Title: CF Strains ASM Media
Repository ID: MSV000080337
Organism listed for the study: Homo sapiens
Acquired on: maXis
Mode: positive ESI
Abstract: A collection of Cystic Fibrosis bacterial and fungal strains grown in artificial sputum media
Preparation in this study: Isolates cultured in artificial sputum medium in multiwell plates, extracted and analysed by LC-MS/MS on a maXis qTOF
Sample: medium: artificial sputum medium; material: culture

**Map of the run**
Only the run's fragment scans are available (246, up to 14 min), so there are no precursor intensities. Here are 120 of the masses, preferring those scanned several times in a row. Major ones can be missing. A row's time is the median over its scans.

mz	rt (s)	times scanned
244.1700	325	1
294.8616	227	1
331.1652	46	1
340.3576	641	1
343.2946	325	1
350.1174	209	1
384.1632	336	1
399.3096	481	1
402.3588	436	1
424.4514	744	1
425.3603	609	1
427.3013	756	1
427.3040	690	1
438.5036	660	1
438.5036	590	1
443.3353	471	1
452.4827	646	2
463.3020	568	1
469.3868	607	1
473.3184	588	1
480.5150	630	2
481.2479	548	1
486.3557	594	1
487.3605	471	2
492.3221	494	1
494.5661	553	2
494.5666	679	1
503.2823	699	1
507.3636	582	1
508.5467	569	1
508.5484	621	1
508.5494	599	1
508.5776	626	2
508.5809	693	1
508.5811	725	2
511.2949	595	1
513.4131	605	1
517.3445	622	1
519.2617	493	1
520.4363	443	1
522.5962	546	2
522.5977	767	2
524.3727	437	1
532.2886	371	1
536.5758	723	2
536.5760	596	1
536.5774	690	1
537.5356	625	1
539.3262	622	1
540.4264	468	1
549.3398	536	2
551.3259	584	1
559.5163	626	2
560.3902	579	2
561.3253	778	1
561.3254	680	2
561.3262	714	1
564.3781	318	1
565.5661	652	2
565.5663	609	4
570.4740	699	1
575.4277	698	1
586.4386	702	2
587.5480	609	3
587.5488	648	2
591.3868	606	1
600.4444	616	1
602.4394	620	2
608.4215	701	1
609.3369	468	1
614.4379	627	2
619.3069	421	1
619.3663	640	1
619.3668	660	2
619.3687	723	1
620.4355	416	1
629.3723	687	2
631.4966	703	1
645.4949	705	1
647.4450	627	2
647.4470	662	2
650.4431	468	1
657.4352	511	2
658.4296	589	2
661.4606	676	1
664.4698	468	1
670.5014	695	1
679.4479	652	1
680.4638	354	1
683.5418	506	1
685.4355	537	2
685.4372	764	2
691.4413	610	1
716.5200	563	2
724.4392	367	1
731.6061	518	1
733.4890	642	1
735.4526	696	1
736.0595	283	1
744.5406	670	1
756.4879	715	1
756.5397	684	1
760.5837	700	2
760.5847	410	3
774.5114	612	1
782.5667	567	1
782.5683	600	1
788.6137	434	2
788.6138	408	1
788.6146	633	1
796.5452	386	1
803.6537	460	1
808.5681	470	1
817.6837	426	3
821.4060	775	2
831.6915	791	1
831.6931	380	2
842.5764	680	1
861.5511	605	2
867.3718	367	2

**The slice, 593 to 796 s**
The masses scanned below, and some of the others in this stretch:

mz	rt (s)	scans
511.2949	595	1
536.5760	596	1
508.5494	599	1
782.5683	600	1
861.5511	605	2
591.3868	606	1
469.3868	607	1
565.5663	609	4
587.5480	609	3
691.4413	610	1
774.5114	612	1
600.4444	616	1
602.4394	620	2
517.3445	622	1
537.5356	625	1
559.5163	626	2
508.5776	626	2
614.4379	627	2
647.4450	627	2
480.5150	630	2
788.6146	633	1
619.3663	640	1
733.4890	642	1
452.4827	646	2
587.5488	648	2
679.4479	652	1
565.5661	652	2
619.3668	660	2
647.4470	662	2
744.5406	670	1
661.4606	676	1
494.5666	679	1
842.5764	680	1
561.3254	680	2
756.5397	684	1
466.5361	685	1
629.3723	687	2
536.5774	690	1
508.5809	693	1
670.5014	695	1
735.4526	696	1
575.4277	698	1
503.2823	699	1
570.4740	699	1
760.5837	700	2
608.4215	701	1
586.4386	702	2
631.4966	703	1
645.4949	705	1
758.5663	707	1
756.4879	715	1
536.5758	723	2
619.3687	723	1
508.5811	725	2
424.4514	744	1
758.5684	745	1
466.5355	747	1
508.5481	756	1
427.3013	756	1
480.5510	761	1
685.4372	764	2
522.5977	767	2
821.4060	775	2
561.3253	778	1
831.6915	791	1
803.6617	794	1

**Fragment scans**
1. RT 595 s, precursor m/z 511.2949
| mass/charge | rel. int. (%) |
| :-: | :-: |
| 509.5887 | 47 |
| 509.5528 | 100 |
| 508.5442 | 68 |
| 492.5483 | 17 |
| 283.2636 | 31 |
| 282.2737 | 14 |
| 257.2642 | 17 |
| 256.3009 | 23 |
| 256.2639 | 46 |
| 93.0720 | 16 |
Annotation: The ion is C29H45NaO4P+. Another ion of the same compound would help confirm this. Some main peaks are unassigned, so the spectrum may be mixed.

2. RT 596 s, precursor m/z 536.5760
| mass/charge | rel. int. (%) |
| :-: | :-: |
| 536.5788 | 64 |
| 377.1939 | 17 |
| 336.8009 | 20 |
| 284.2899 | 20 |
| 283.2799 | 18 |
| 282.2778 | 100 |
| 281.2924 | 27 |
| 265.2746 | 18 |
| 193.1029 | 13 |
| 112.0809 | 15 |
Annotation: Tentative composition C36H74NO+.

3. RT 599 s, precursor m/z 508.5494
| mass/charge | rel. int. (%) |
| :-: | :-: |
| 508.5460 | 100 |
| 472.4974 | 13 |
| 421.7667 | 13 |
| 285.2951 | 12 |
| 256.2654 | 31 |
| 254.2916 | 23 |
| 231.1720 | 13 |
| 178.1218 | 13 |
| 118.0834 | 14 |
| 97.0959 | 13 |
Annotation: Tentative composition C34H70NO+. This scan alone may not settle the call.

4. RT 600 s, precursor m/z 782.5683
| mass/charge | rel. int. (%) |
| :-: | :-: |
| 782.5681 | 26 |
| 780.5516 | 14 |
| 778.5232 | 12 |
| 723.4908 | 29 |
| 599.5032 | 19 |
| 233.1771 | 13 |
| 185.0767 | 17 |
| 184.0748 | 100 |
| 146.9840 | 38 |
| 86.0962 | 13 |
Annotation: Tentative composition C42H82NNaO8P+. Confidence 0.74. Class: Glycerophospholipids.
Peak formulas, by exact mass:
86.0962 C5H12N+
146.9840 C4H4O4P+
723.4908 C39H73NaO8P+ (loss of C3H9N)
782.5681 C42H82NNaO8P+ (precursor)

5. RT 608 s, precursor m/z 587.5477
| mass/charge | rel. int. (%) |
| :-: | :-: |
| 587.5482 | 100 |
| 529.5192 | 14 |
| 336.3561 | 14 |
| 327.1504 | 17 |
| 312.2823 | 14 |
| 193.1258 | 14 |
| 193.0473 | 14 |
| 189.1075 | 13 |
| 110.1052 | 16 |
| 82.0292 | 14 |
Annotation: The ion is C36H72N2NaO2+. Another ion of the same compound would help confirm this.

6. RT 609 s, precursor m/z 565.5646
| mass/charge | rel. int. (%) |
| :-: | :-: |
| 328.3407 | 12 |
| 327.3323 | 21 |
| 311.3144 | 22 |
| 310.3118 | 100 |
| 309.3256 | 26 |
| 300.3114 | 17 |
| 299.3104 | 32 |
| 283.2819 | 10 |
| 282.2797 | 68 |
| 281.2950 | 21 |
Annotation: Tentative composition C36H73N2O2+. This scan alone may not settle the call. Confidence 0.79.
Possible structures for C36H72N2O2 [M+H]+ (probability):
N-[2-(hexadecanoylamino)ethyl]octadecanamide, CCCCCCCCCCCCCCCCCC(=O)NCCNC(=O)CCCCCCCCCCCCCCC, p=14%
N-[4-(hexadecanoylamino)butyl]hexadecanamide, CCCCCCCCCCCCCCCC(=O)NCCCCNC(=O)CCCCCCCCCCCCCCC, p=9%
other, p=77%
Peak formulas, by exact mass:
281.2950 C18H37N2+
282.2797 C18H36NO+
309.3256 C20H41N2+
310.3118 C20H40NO+

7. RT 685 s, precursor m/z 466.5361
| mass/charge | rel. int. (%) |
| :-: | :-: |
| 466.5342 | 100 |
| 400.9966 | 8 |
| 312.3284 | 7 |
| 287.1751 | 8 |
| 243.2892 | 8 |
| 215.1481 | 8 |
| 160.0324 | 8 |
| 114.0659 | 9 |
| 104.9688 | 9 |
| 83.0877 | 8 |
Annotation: Tentative composition C32H68N+. This scan alone may not settle the call.

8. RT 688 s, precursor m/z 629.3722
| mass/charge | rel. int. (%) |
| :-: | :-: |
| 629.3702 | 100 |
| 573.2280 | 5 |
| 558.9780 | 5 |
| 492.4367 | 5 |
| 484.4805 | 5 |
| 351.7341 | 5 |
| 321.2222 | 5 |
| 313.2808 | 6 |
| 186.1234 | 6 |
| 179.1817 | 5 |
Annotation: Tentative composition C38H55NaO4P+. Another ion of the same compound would help confirm this.

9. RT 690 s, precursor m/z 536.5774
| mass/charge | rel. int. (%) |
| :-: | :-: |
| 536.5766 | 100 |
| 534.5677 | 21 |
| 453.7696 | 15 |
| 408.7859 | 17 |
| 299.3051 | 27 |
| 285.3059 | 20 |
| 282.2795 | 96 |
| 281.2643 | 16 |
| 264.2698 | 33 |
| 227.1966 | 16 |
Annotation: Tentative composition C36H74NO+. Some main peaks are unassigned, so the spectrum may be mixed.

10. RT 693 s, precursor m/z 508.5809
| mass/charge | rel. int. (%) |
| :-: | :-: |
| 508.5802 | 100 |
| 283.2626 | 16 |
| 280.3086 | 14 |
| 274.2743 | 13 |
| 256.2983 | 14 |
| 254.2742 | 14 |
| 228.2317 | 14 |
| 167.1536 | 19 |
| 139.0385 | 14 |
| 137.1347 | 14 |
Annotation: Tentative composition C35H74N+. Some main peaks are unassigned, so the spectrum may be mixed.

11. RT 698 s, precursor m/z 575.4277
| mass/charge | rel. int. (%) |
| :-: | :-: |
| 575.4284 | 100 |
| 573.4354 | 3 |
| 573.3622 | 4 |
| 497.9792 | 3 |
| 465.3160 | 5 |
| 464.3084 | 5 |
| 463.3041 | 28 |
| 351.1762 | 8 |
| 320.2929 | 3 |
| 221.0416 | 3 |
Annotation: Tentative composition C33H60NaO6+. Confidence 0.56.
Peak formulas, by exact mass:
221.0416 C9H10NaO5+
351.1762 C17H28NaO6+
463.3041 C25H44NaO6+ (loss of C8H16)
465.3160 C25H46NaO6+ (loss of C8H14)
575.4284 C33H60NaO6+ (precursor)

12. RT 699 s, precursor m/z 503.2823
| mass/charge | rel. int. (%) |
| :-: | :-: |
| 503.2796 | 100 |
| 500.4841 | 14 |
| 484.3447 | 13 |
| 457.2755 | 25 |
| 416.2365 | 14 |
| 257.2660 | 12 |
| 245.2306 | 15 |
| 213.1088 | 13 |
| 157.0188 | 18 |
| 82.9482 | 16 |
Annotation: Mass differences fit CH2O2 to 457.2755.

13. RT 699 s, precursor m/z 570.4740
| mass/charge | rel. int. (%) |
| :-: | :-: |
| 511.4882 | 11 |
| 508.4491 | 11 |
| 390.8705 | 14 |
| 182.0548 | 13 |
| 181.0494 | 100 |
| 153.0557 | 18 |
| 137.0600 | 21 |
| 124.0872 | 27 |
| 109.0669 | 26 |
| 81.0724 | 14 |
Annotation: Tentative composition C33H64NO6+. Confidence 0.81.
Possible structures for C33H60O6 [M+NH4]+ (probability):
trioctyl cyclohexane-1,2,3-tricarboxylate, CCCCCCCCOC(=O)C1CCCC(C(=O)OCCCCCCCC)C1C(=O)OCCCCCCCC, p=9%
trioctyl cyclohexane-1,2,4-tricarboxylate, CCCCCCCCOC(=O)C1CCC(C(=O)OCCCCCCCC)C(C(=O)OCCCCCCCC)C1, p=4%
other, p=87%
Peak formulas, by exact mass:
137.0600 C8H9O2+
153.0557 C8H9O3+
181.0494 C9H9O4+

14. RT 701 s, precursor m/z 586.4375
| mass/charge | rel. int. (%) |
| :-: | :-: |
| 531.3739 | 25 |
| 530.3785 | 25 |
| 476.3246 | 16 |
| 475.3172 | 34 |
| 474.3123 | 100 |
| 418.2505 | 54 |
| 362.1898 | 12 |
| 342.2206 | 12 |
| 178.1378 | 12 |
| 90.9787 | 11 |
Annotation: Tentative composition C38H56N3O2+. Confidence 0.57.
Peak formulas, by exact mass:
418.2505 C26H32N3O2+ (loss of C12H24)
474.3123 C30H40N3O2+ (loss of C8H16)
476.3246 C30H42N3O2+ (loss of C8H14)
530.3785 C34H48N3O2+ (loss of C4H8)

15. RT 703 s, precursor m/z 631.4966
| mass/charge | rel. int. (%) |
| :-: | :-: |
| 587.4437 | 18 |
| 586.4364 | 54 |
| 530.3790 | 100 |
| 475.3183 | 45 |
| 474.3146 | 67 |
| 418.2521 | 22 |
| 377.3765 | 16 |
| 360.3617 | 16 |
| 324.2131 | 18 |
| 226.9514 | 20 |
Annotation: Tentative composition C37H68NaO6+. This scan alone may not settle the call. Some main peaks are unassigned, so the spectrum may be mixed.

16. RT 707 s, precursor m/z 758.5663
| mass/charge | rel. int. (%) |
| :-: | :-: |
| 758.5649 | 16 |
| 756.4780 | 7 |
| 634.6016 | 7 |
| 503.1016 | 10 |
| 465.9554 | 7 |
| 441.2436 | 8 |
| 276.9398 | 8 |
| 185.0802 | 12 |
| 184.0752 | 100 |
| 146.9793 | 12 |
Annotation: Probably PC 34:2, C42H80NO8P, as [M+H]+. Confidence 0.74.
Peak formulas, by exact mass:
184.0752 C12H10NO+
758.5649 C42H81NO8P+ (precursor)

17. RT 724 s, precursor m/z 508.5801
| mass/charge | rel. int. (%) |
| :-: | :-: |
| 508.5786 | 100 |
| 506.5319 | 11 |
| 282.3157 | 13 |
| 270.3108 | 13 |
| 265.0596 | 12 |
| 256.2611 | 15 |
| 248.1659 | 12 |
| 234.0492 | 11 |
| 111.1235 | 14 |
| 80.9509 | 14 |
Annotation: Tentative composition C35H74N+. This scan alone may not settle the call.

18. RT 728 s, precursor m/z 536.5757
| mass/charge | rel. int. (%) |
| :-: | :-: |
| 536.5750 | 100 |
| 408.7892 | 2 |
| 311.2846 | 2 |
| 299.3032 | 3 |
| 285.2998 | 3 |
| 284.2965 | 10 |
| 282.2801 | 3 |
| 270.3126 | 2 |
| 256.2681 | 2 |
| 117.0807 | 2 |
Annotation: Tentative composition C36H74NO+.

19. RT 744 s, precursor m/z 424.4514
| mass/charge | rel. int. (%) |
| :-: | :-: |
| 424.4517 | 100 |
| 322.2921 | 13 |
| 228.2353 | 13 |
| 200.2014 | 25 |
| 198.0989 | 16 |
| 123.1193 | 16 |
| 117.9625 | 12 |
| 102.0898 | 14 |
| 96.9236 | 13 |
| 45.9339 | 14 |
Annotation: Tentative composition C28H58NO+. Some main peaks are unassigned, so the spectrum may be mixed.

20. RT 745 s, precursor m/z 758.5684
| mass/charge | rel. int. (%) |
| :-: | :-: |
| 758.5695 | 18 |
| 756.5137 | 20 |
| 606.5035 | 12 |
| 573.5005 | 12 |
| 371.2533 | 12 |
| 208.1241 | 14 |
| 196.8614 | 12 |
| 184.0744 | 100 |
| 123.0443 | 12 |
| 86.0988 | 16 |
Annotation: Probably PC 34:2, C42H80NO8P, as [M+H]+. Confidence 0.74.
Peak formulas, by exact mass:
123.0443 C7H7O2+
371.2533 C17H40O6P+
606.5035 C37H69NO3P+ (loss of C5H12O5)
758.5695 C42H81NO8P+ (precursor)

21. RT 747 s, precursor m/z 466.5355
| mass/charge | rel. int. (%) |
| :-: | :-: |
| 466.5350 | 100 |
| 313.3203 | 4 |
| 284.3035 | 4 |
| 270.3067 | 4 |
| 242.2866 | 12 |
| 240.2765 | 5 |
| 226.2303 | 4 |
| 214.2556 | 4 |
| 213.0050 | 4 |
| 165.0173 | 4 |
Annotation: Tentative composition C32H68N+.

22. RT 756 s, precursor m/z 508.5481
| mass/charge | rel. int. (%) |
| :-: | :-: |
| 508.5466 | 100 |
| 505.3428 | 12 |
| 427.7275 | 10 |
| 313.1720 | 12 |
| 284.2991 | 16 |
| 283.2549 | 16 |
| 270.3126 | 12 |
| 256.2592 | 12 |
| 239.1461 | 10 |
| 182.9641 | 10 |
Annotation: Tentative composition C34H70NO+. This scan alone may not settle the call.

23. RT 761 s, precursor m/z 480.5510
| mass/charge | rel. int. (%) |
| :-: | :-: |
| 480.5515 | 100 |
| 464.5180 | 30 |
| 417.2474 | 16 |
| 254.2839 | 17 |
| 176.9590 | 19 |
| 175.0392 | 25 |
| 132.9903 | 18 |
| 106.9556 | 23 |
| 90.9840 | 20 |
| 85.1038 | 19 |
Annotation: Tentative composition C33H70N+. Some main peaks are unassigned, so the spectrum may be mixed.

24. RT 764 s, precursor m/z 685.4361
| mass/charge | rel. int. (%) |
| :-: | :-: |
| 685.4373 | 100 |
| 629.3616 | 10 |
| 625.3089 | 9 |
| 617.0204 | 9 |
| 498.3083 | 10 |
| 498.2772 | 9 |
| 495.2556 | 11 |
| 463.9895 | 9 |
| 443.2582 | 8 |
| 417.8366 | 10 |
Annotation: Tentative composition C42H63NaO4P+. Another ion of the same compound would help confirm this.

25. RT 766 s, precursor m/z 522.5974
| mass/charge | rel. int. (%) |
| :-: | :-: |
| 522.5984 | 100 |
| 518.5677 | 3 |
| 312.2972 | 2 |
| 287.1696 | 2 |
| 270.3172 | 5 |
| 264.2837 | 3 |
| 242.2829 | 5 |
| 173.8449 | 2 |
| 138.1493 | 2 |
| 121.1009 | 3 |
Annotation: Tentative composition C36H76N+.

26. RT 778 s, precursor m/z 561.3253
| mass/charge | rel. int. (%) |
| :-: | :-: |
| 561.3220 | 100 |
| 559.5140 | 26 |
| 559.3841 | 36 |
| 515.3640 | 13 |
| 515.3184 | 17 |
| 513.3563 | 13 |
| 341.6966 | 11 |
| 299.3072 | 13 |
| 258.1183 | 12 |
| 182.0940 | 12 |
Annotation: Mass differences fit CH2O2 to 515.3184.

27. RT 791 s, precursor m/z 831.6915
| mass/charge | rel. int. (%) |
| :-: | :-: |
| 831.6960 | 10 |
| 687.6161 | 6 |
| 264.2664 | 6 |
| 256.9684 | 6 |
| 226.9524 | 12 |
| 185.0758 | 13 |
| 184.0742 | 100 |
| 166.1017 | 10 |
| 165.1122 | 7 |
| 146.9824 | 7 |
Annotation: Tentative composition C47H96N2O7P+.
Peak formulas, by exact mass:
165.1122 C7H17O4+
831.6960 C47H96N2O7P+ (precursor)

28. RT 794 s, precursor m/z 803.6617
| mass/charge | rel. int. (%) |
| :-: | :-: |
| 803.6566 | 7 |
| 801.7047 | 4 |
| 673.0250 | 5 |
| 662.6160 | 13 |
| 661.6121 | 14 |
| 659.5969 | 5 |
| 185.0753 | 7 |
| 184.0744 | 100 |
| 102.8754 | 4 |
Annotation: Probably SM 40:1;O3, C45H91N2O7P, as [M+H]+. Confidence 0.74.
Peak formulas, by exact mass:
662.6160 C39H85NO4P+ (loss of C6H7NO3)
803.6566 C45H92N2O7P+ (precursor)

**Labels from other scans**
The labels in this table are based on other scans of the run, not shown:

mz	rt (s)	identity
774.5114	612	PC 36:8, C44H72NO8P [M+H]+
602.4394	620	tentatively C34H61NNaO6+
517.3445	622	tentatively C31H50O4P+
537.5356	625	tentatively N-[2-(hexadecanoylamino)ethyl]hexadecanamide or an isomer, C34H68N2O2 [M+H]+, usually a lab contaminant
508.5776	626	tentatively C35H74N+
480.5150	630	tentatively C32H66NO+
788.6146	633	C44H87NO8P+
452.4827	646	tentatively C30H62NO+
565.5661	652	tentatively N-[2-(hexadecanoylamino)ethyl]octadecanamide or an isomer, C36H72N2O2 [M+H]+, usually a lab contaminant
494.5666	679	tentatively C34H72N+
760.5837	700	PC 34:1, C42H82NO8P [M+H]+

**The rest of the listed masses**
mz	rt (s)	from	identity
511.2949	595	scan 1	probably C29H45NaO4P+ (the spectrum may be mixed)
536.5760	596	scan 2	tentatively C36H74NO+
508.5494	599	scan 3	tentatively C34H70NO+
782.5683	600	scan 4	tentatively C42H82NNaO8P+
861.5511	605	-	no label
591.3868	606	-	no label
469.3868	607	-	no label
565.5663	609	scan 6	tentatively C36H73N2O2+
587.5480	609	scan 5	probably C36H72N2NaO2+
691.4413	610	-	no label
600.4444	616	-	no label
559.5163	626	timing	probably [M+Na]+ of the molecule that gives 537.5356 (tentatively N-[2-(hexadecanoylamino)ethyl]hexadecanamide or an isomer), usually a lab contaminant
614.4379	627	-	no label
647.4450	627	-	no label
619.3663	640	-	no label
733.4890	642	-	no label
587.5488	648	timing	probably [M+Na]+ of the molecule that gives 565.5661 (tentatively N-[2-(hexadecanoylamino)ethyl]octadecanamide or an isomer), usually a lab contaminant
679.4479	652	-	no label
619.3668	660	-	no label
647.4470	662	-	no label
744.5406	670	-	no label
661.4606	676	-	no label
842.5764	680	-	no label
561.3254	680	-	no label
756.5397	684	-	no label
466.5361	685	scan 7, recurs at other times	tentatively C32H68N+ (perhaps background, or a peak's tail)
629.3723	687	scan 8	tentatively C38H55NaO4P+
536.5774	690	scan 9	tentatively C36H74NO+ (the spectrum may be mixed)
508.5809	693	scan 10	tentatively C35H74N+ (the spectrum may be mixed)
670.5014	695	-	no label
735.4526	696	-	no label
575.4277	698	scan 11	tentatively C33H60NaO6+
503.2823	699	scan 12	no label
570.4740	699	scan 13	tentatively C33H64NO6+
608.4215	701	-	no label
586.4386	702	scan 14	tentatively C38H56N3O2+
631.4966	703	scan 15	tentatively C37H68NaO6+ (the spectrum may be mixed)
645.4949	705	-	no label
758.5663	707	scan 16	likely PC 34:2, C42H80NO8P [M+H]+
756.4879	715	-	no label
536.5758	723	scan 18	tentatively C36H74NO+
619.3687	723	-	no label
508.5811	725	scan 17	tentatively C35H74N+
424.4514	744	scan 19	tentatively C28H58NO+ (the spectrum may be mixed)
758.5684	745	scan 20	likely PC 34:2, C42H80NO8P [M+H]+
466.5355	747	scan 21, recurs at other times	tentatively C32H68N+ (perhaps background, or a peak's tail)
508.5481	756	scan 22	tentatively C34H70NO+
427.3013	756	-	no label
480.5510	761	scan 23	tentatively C33H70N+ (the spectrum may be mixed)
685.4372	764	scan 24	tentatively C42H63NaO4P+
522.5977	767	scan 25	tentatively C36H76N+
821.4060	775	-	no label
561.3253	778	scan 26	no label
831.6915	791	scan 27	tentatively C47H96N2O7P+
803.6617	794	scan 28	likely SM 40:1;O3, C45H91N2O7P [M+H]+

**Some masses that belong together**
- At 625 s, 2 masses probably come from one molecule, tentatively N-[2-(hexadecanoylamino)ethyl]hexadecanamide or an isomer (C34H68N2O2), usually a lab contaminant: 537.5356 [M+H]+ and 559.5163 [M+Na]+.
- At 652 s, 2 masses probably come from one molecule, tentatively N-[2-(hexadecanoylamino)ethyl]octadecanamide or an isomer (C36H72N2O2), usually a lab contaminant: 565.5661 [M+H]+ and 587.5488 [M+Na]+.